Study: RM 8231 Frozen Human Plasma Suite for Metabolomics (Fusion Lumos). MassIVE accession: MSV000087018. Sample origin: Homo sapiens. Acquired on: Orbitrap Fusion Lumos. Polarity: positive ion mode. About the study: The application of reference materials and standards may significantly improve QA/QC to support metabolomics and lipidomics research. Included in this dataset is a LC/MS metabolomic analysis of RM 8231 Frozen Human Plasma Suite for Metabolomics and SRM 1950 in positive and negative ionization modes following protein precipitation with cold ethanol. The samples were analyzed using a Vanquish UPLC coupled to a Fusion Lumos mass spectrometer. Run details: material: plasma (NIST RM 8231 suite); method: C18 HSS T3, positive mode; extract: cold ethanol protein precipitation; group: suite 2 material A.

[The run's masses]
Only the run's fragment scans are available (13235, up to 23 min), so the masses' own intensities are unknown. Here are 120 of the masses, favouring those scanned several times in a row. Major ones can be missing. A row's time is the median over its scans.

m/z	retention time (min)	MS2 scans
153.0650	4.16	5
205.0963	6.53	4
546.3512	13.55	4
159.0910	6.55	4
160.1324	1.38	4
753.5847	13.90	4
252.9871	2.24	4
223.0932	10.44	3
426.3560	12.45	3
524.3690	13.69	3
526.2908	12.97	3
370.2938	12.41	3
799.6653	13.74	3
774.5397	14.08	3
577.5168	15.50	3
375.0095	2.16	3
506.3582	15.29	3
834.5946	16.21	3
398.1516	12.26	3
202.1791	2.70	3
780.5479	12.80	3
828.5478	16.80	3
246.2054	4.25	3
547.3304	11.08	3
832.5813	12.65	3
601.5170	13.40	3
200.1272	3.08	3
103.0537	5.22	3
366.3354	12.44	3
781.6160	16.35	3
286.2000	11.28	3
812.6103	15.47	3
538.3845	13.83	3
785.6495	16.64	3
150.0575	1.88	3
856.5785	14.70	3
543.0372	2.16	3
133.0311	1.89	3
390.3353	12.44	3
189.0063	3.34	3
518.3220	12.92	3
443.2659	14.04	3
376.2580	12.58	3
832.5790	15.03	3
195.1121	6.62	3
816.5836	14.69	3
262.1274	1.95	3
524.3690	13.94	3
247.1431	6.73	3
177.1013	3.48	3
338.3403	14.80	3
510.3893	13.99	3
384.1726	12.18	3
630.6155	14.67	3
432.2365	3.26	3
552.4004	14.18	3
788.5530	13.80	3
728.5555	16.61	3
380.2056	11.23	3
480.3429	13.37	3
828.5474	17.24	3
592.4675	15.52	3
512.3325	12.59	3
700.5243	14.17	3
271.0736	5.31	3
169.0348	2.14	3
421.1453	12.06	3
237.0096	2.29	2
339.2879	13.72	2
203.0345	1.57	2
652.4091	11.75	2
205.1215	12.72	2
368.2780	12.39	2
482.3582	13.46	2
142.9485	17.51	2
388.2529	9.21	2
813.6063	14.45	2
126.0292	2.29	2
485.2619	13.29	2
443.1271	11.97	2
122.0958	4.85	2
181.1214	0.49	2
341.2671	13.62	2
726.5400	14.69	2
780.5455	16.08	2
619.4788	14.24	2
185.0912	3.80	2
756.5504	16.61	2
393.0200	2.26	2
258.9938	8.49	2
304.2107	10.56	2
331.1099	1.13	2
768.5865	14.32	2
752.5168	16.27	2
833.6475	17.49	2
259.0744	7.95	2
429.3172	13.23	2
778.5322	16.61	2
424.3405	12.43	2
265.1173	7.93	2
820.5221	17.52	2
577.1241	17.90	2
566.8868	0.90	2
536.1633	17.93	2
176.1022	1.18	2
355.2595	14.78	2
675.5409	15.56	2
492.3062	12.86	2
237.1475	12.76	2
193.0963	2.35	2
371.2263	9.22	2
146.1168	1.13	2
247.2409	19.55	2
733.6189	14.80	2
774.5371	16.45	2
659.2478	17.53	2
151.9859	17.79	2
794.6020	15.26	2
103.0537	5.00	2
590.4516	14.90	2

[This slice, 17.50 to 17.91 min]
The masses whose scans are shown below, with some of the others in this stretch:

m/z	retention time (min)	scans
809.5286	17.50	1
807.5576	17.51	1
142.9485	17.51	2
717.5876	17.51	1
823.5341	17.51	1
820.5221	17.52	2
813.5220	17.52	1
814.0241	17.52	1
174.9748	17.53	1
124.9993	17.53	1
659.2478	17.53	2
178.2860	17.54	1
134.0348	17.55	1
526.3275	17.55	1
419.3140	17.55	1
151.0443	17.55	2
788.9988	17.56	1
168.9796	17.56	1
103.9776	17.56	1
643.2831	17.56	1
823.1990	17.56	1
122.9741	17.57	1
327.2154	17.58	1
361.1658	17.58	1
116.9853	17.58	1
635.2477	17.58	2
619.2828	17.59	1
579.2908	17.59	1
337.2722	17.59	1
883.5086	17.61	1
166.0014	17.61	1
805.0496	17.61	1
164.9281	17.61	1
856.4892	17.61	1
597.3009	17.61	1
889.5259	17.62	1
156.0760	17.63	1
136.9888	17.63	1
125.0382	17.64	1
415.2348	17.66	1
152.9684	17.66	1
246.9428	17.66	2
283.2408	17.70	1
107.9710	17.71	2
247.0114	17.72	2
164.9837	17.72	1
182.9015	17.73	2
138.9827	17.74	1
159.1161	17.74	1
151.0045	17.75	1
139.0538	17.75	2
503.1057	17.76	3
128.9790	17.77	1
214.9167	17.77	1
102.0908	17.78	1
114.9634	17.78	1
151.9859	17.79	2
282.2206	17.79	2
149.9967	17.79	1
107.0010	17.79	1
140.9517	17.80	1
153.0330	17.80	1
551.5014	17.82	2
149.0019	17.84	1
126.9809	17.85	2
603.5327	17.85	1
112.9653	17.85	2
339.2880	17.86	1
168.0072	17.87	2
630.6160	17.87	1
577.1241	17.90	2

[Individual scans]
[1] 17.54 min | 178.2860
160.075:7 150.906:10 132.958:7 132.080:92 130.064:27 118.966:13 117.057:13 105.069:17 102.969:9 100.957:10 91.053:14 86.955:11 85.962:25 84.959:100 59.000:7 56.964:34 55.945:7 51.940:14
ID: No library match. No confident formula.

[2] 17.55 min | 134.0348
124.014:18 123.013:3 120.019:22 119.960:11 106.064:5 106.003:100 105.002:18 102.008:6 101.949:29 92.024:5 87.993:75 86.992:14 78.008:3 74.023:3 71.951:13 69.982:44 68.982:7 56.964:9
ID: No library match. No confident formula. Mass differences fit C2H4 to 106.003, C2H6O to 87.993.

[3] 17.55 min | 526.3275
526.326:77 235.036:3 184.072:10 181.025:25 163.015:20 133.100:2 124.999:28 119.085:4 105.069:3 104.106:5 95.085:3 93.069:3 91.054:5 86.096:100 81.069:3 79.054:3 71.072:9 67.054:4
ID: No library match. Formula candidates: C28H49NO6P+ 0.51. Top candidate: [M+H]+ of C28H48NO6P. If C28H49NO6P+: peaks explained: 184.072 C5H15NO4P+, 181.025 C5H10O5P+, 163.015 C5H8O4P+, 124.999 C2H6O4P+, 104.106 C5H14NO+, 91.054 C7H7+, 86.096 C5H12N+.

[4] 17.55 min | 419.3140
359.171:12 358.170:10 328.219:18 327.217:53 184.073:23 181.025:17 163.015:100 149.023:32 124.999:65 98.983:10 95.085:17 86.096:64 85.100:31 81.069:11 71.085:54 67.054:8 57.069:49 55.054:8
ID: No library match. No confident formula. Fragments with one fitting formula: 95.085 C7H11+, 86.096 C5H12N+, 85.100 C6H13+, 81.069 C6H9+, 71.085 C5H11+, 67.054 C5H7+, 57.069 C4H9+, 55.054 C4H7+.

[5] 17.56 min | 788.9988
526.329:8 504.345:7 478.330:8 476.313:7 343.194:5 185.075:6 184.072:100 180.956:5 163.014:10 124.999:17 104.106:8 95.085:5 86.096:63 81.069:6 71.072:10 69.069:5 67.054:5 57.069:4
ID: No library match. No confident formula. Fragments with one fitting formula: 104.106 C5H14NO+, 86.096 C5H12N+, 81.069 C6H9+, 69.069 C5H9+.

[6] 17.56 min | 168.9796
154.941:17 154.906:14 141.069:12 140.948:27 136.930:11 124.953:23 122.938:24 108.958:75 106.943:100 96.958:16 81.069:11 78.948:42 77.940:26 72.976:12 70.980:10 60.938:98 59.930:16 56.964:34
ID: Likely inorganic or metal-containing ion. (p = 0.80)

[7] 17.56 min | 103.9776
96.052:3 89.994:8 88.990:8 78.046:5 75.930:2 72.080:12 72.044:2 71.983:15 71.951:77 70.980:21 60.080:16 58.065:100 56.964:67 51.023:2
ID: Likely inorganic or metal-containing ion. This scan alone may not settle the call. (p = 0.78)

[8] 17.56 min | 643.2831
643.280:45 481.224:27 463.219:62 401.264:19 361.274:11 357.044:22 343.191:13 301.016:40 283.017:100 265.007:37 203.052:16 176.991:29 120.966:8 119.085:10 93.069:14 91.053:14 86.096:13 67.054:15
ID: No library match. No confident formula. Mass differences fit C6H12O6 to 463.219. Fragments with one fitting formula: 119.085 C9H11+, 93.069 C7H9+, 91.053 C7H7+, 86.096 C5H12N+, 67.054 C5H7+.

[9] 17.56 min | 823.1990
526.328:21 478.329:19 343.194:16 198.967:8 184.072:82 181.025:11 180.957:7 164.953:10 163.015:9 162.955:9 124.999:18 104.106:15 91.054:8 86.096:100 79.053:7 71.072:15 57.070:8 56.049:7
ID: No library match. No confident formula. Fragments with one fitting formula: 104.106 C5H14NO+, 91.054 C7H7+, 86.096 C5H12N+, 79.053 C6H7+, 57.070 C4H9+, 56.049 C3H6N+.

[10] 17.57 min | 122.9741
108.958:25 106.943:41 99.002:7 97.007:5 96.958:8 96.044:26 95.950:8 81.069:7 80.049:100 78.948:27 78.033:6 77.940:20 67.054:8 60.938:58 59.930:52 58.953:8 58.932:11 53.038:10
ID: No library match. No confident formula.

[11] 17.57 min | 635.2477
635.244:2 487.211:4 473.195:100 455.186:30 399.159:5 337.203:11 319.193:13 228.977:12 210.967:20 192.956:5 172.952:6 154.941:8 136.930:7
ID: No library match. Formula candidates: C30H46NaO9P2+ 0.14. Mass differences fit C6H10O5 to 473.195.

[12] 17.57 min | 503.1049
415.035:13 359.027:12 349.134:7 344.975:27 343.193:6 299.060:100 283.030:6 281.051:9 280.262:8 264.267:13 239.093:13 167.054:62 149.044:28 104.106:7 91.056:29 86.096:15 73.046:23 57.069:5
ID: Likely siloxane background ion. (p = 0.95)

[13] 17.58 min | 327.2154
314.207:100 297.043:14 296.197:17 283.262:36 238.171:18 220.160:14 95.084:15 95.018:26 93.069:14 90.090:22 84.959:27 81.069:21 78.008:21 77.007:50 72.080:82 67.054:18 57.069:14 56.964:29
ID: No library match. No confident formula. Fragments with one fitting formula: 95.084 C7H11+, 93.069 C7H9+, 90.090 C4H12NO+, 81.069 C6H9+, 72.080 C4H10N+, 67.054 C5H7+, 57.069 C4H9+.

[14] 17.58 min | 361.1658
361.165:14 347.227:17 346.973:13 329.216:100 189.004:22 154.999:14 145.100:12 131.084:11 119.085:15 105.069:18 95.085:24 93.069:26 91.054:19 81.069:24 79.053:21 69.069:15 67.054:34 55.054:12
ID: The ion is C24H22N2Na+. (p = 0.96). Class: Benzene and substituted derivatives. Another ion of the same compound would help confirm this.
Fragment ions: 55.054 = C4H7+; 67.054 = C5H7+; 69.069 = C5H9+; 79.053 = C6H7+; 81.069 = C6H9+; 91.054 = C7H7+; 93.069 = C7H9+; 95.085 = C7H11+; 105.069 = C8H9+; 119.085 = C9H11+; 131.084 = C10H11+; 145.100 = C11H13+; 361.165 = precursor

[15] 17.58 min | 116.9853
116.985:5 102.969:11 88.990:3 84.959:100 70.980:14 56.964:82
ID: Likely inorganic or metal-containing ion. (p = 0.80)

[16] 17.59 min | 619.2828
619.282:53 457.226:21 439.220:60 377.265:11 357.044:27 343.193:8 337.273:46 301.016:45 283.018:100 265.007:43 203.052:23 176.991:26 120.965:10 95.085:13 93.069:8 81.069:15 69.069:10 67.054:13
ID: The ion is C27H49NaO12P+.

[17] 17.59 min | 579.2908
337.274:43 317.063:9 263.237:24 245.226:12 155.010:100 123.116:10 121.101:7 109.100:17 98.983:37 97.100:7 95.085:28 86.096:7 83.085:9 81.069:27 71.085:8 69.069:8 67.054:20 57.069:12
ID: Best ion formula, uncertain: C27H48O11P+. (p = 0.81). Class: Glycerophospholipids.
Fragment ions: 57.069 = C4H9+; 67.054 = C5H7+; 69.069 = C5H9+; 71.085 = C5H11+; 81.069 = C6H9+; 83.085 = C6H11+; 95.085 = C7H11+; 97.100 = C7H13+; 98.983 = H4O4P+; 109.100 = C8H13+; 121.101 = C9H13+; 123.116 = C9H15+; 155.010 = C3H8O5P+; 317.063 = C16H13O7+

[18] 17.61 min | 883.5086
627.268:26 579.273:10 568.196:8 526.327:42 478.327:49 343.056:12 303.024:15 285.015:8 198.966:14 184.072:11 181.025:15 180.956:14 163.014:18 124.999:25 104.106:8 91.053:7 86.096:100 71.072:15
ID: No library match. No confident formula. Fragments with one fitting formula: 104.106 C5H14NO+, 91.053 C7H7+, 86.096 C5H12N+.

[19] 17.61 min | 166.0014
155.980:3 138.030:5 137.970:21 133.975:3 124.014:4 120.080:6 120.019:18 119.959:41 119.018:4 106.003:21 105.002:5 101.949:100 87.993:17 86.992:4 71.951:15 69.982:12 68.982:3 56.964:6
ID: Likely inorganic or metal-containing ion. This scan alone may not settle the call. (p = 0.76)

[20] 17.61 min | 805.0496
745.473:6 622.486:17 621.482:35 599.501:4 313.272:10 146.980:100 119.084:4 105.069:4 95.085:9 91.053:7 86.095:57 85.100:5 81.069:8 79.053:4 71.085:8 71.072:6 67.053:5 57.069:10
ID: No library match. No confident formula. Fragments with one fitting formula: 95.085 C7H11+, 91.053 C7H7+, 86.095 C5H12N+, 81.069 C6H9+, 71.085 C5H11+, 67.053 C5H7+, 57.069 C4H9+. Often a marker: 86.095 (leucine or isoleucine immonium); isomers are possible.

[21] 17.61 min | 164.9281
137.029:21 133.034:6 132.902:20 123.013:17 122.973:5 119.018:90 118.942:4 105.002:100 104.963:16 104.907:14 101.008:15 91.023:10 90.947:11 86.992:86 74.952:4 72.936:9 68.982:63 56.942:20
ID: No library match. No confident formula. Mass differences fit CH4O to 132.902, C2H4O2 to 104.907.

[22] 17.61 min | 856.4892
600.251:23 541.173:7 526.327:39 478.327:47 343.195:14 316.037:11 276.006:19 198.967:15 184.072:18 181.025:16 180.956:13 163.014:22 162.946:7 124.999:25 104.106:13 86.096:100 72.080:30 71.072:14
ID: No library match. No confident formula. Fragments with one fitting formula: 104.106 C5H14NO+, 86.096 C5H12N+, 72.080 C4H10N+.

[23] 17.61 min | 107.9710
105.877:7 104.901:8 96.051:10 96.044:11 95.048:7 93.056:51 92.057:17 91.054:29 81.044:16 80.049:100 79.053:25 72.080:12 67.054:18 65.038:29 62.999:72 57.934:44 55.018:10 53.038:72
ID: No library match. No confident formula.

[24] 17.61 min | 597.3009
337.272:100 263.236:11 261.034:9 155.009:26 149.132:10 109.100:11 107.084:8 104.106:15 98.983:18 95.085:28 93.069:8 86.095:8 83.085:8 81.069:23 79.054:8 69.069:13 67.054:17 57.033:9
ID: A weak lead: LPI 18:2, C27H49O12P, [M+H]+. (p = 0.61).
Fragment ions: 57.033 = C3H5O+; 67.054 = C5H7+; 69.069 = C5H9+; 79.054 = C6H7+; 81.069 = C6H9+; 83.085 = C6H11+; 93.069 = C7H9+; 95.085 = C7H11+; 98.983 = H4O4P+; 107.084 = C8H11+; 109.100 = C8H13+; 149.132 = C11H17+; 155.009 = C3H8O5P+; 261.034 = C6H14O9P+; 263.236 = C18H31O+; 337.272 = C21H37O3+

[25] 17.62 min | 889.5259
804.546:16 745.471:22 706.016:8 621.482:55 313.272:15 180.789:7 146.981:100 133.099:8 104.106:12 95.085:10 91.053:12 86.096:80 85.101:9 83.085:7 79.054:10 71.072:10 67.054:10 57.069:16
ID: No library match. No confident formula. Fragments with one fitting formula: 104.106 C5H14NO+, 95.085 C7H11+, 91.053 C7H7+, 86.096 C5H12N+, 85.101 C6H13+, 83.085 C6H11+, 79.054 C6H7+, 67.054 C5H7+, 57.069 C4H9+. Often a marker: 86.096 (leucine or isoleucine immonium); isomers are possible.

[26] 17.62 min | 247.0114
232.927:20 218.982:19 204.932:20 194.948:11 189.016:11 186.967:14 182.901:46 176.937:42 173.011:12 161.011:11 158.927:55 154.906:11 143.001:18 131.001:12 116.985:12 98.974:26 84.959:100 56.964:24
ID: Reads as calcium adduct ion (CaC7H11O7+). (p = 0.58)

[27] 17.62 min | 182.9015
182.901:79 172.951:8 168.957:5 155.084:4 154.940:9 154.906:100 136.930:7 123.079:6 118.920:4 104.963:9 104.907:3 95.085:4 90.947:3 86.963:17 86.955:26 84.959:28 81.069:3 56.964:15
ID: Likely inorganic or metal-containing ion. (p = 0.80)

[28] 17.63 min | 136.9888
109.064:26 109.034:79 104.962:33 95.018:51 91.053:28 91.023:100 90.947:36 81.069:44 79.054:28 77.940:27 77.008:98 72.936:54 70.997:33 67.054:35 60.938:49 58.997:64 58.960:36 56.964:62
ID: Reads as iron adduct ion (FeC2H9O3+). This scan alone may not settle the call. (p = 0.95)

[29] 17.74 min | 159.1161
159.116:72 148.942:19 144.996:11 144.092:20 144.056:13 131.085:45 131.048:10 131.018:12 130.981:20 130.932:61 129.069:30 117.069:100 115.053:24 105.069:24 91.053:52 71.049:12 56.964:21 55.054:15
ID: Best ion formula, uncertain: C12H15+. (p = 0.70).
Fragment ions: 55.054 = C4H7+; 91.053 = C7H7+ (C5H8 lost); 105.069 = C8H9+ (C4H6 lost); 115.053 = C9H7+ (C3H8 lost); 117.069 = C9H9+ (C3H6 lost); 129.069 = C10H9+ (C2H6 lost); 131.085 = C10H11+ (C2H4 lost); 144.092 = C11H12+•; 159.116 = precursor

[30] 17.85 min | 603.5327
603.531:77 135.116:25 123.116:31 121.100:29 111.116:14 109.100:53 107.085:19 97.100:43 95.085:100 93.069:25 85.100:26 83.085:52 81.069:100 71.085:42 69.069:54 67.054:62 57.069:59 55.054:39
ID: Ion C39H71O4+, likely [M+H-H2O]+ of C39H72O5; structure open. (p = 0.89). Class: Glycerolipids.
Fragment ions: 55.054 = C4H7+; 57.069 = C4H9+; 67.054 = C5H7+; 69.069 = C5H9+; 71.085 = C5H11+; 81.069 = C6H9+; 83.085 = C6H11+; 85.100 = C6H13+; 93.069 = C7H9+; 95.085 = C7H11+; 97.100 = C7H13+; 107.085 = C8H11+; 109.100 = C8H13+; 111.116 = C8H15+; 121.100 = C9H13+; 123.116 = C9H15+; 135.116 = C10H15+; 603.531 = precursor

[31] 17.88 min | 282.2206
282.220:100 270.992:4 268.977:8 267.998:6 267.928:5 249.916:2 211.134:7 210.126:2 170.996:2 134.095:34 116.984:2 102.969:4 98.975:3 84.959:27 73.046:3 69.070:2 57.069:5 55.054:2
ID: The ion is C20H28N+.

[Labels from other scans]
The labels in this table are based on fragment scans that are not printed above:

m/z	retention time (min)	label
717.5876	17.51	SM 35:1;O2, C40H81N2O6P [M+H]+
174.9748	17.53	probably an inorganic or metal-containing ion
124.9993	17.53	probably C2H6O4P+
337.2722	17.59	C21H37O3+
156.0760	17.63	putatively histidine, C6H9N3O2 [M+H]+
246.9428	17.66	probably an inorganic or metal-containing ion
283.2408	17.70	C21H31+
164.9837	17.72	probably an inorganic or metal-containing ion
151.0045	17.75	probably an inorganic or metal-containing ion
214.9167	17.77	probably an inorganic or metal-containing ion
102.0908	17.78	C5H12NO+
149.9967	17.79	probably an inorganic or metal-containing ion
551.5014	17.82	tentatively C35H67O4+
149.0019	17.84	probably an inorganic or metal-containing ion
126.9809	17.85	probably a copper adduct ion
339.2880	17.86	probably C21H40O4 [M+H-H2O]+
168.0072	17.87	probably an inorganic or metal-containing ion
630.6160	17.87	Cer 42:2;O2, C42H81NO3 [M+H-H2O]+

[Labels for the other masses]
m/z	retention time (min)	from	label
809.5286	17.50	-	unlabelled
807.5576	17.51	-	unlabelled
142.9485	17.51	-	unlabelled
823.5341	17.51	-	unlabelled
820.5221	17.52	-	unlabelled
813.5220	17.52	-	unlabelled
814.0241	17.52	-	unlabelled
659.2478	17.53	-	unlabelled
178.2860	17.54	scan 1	unlabelled
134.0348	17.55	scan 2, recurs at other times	unlabelled (perhaps background, or a peak's tail)
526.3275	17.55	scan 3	unlabelled
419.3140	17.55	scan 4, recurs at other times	unlabelled (perhaps background, or a peak's tail)
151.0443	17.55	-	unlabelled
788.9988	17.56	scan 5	unlabelled
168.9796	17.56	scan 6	probably an inorganic or metal-containing ion
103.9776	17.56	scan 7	probably an inorganic or metal-containing ion
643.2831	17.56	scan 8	unlabelled
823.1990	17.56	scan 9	unlabelled
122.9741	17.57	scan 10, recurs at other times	unlabelled (perhaps background, or a peak's tail)
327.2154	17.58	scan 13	unlabelled
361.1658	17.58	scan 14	probably C24H22N2Na+
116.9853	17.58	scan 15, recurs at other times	probably an inorganic or metal-containing ion (perhaps background, or a peak's tail)
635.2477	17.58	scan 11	unlabelled
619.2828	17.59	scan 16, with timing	probably [M+Na]+ of the molecule that gives 597.3009 (tentatively LPI 18:2)
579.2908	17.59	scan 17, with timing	probably [M+H-H2O]+ of the molecule that gives 597.3009 (tentatively LPI 18:2)
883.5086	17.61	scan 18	unlabelled
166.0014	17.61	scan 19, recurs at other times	probably an inorganic or metal-containing ion (perhaps background, or a peak's tail)
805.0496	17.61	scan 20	unlabelled
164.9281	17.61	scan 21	unlabelled
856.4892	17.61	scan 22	unlabelled
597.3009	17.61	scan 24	tentatively LPI 18:2, C27H49O12P [M+H]+
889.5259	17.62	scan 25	unlabelled
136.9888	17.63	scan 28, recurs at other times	probably an iron adduct ion (perhaps background, or a peak's tail)
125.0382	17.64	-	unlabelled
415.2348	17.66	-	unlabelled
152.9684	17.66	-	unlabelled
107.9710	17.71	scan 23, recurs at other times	unlabelled (perhaps background, or a peak's tail)
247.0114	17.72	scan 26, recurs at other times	probably a calcium adduct ion (perhaps background, or a peak's tail)
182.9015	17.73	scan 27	probably an inorganic or metal-containing ion
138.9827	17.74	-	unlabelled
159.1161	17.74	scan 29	tentatively C12H15+
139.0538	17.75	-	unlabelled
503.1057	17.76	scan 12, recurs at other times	probably a siloxane background ion (perhaps background, or a peak's tail)
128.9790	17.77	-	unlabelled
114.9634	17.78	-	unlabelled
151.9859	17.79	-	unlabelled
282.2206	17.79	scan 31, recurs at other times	probably C20H28N+ (perhaps background, or a peak's tail)
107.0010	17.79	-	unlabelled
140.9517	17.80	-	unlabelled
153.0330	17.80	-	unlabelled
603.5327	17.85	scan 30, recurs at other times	probably C39H72O5 [M+H-H2O]+ (perhaps background, or a peak's tail)
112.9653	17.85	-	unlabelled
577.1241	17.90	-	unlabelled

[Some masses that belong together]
- At 17.61 min, 3 masses probably come from one molecule, tentatively LPI 18:2 (C27H49O12P): 597.3009 [M+H]+, 619.2828 [M+Na]+ and 579.2908 [M+H-H2O]+.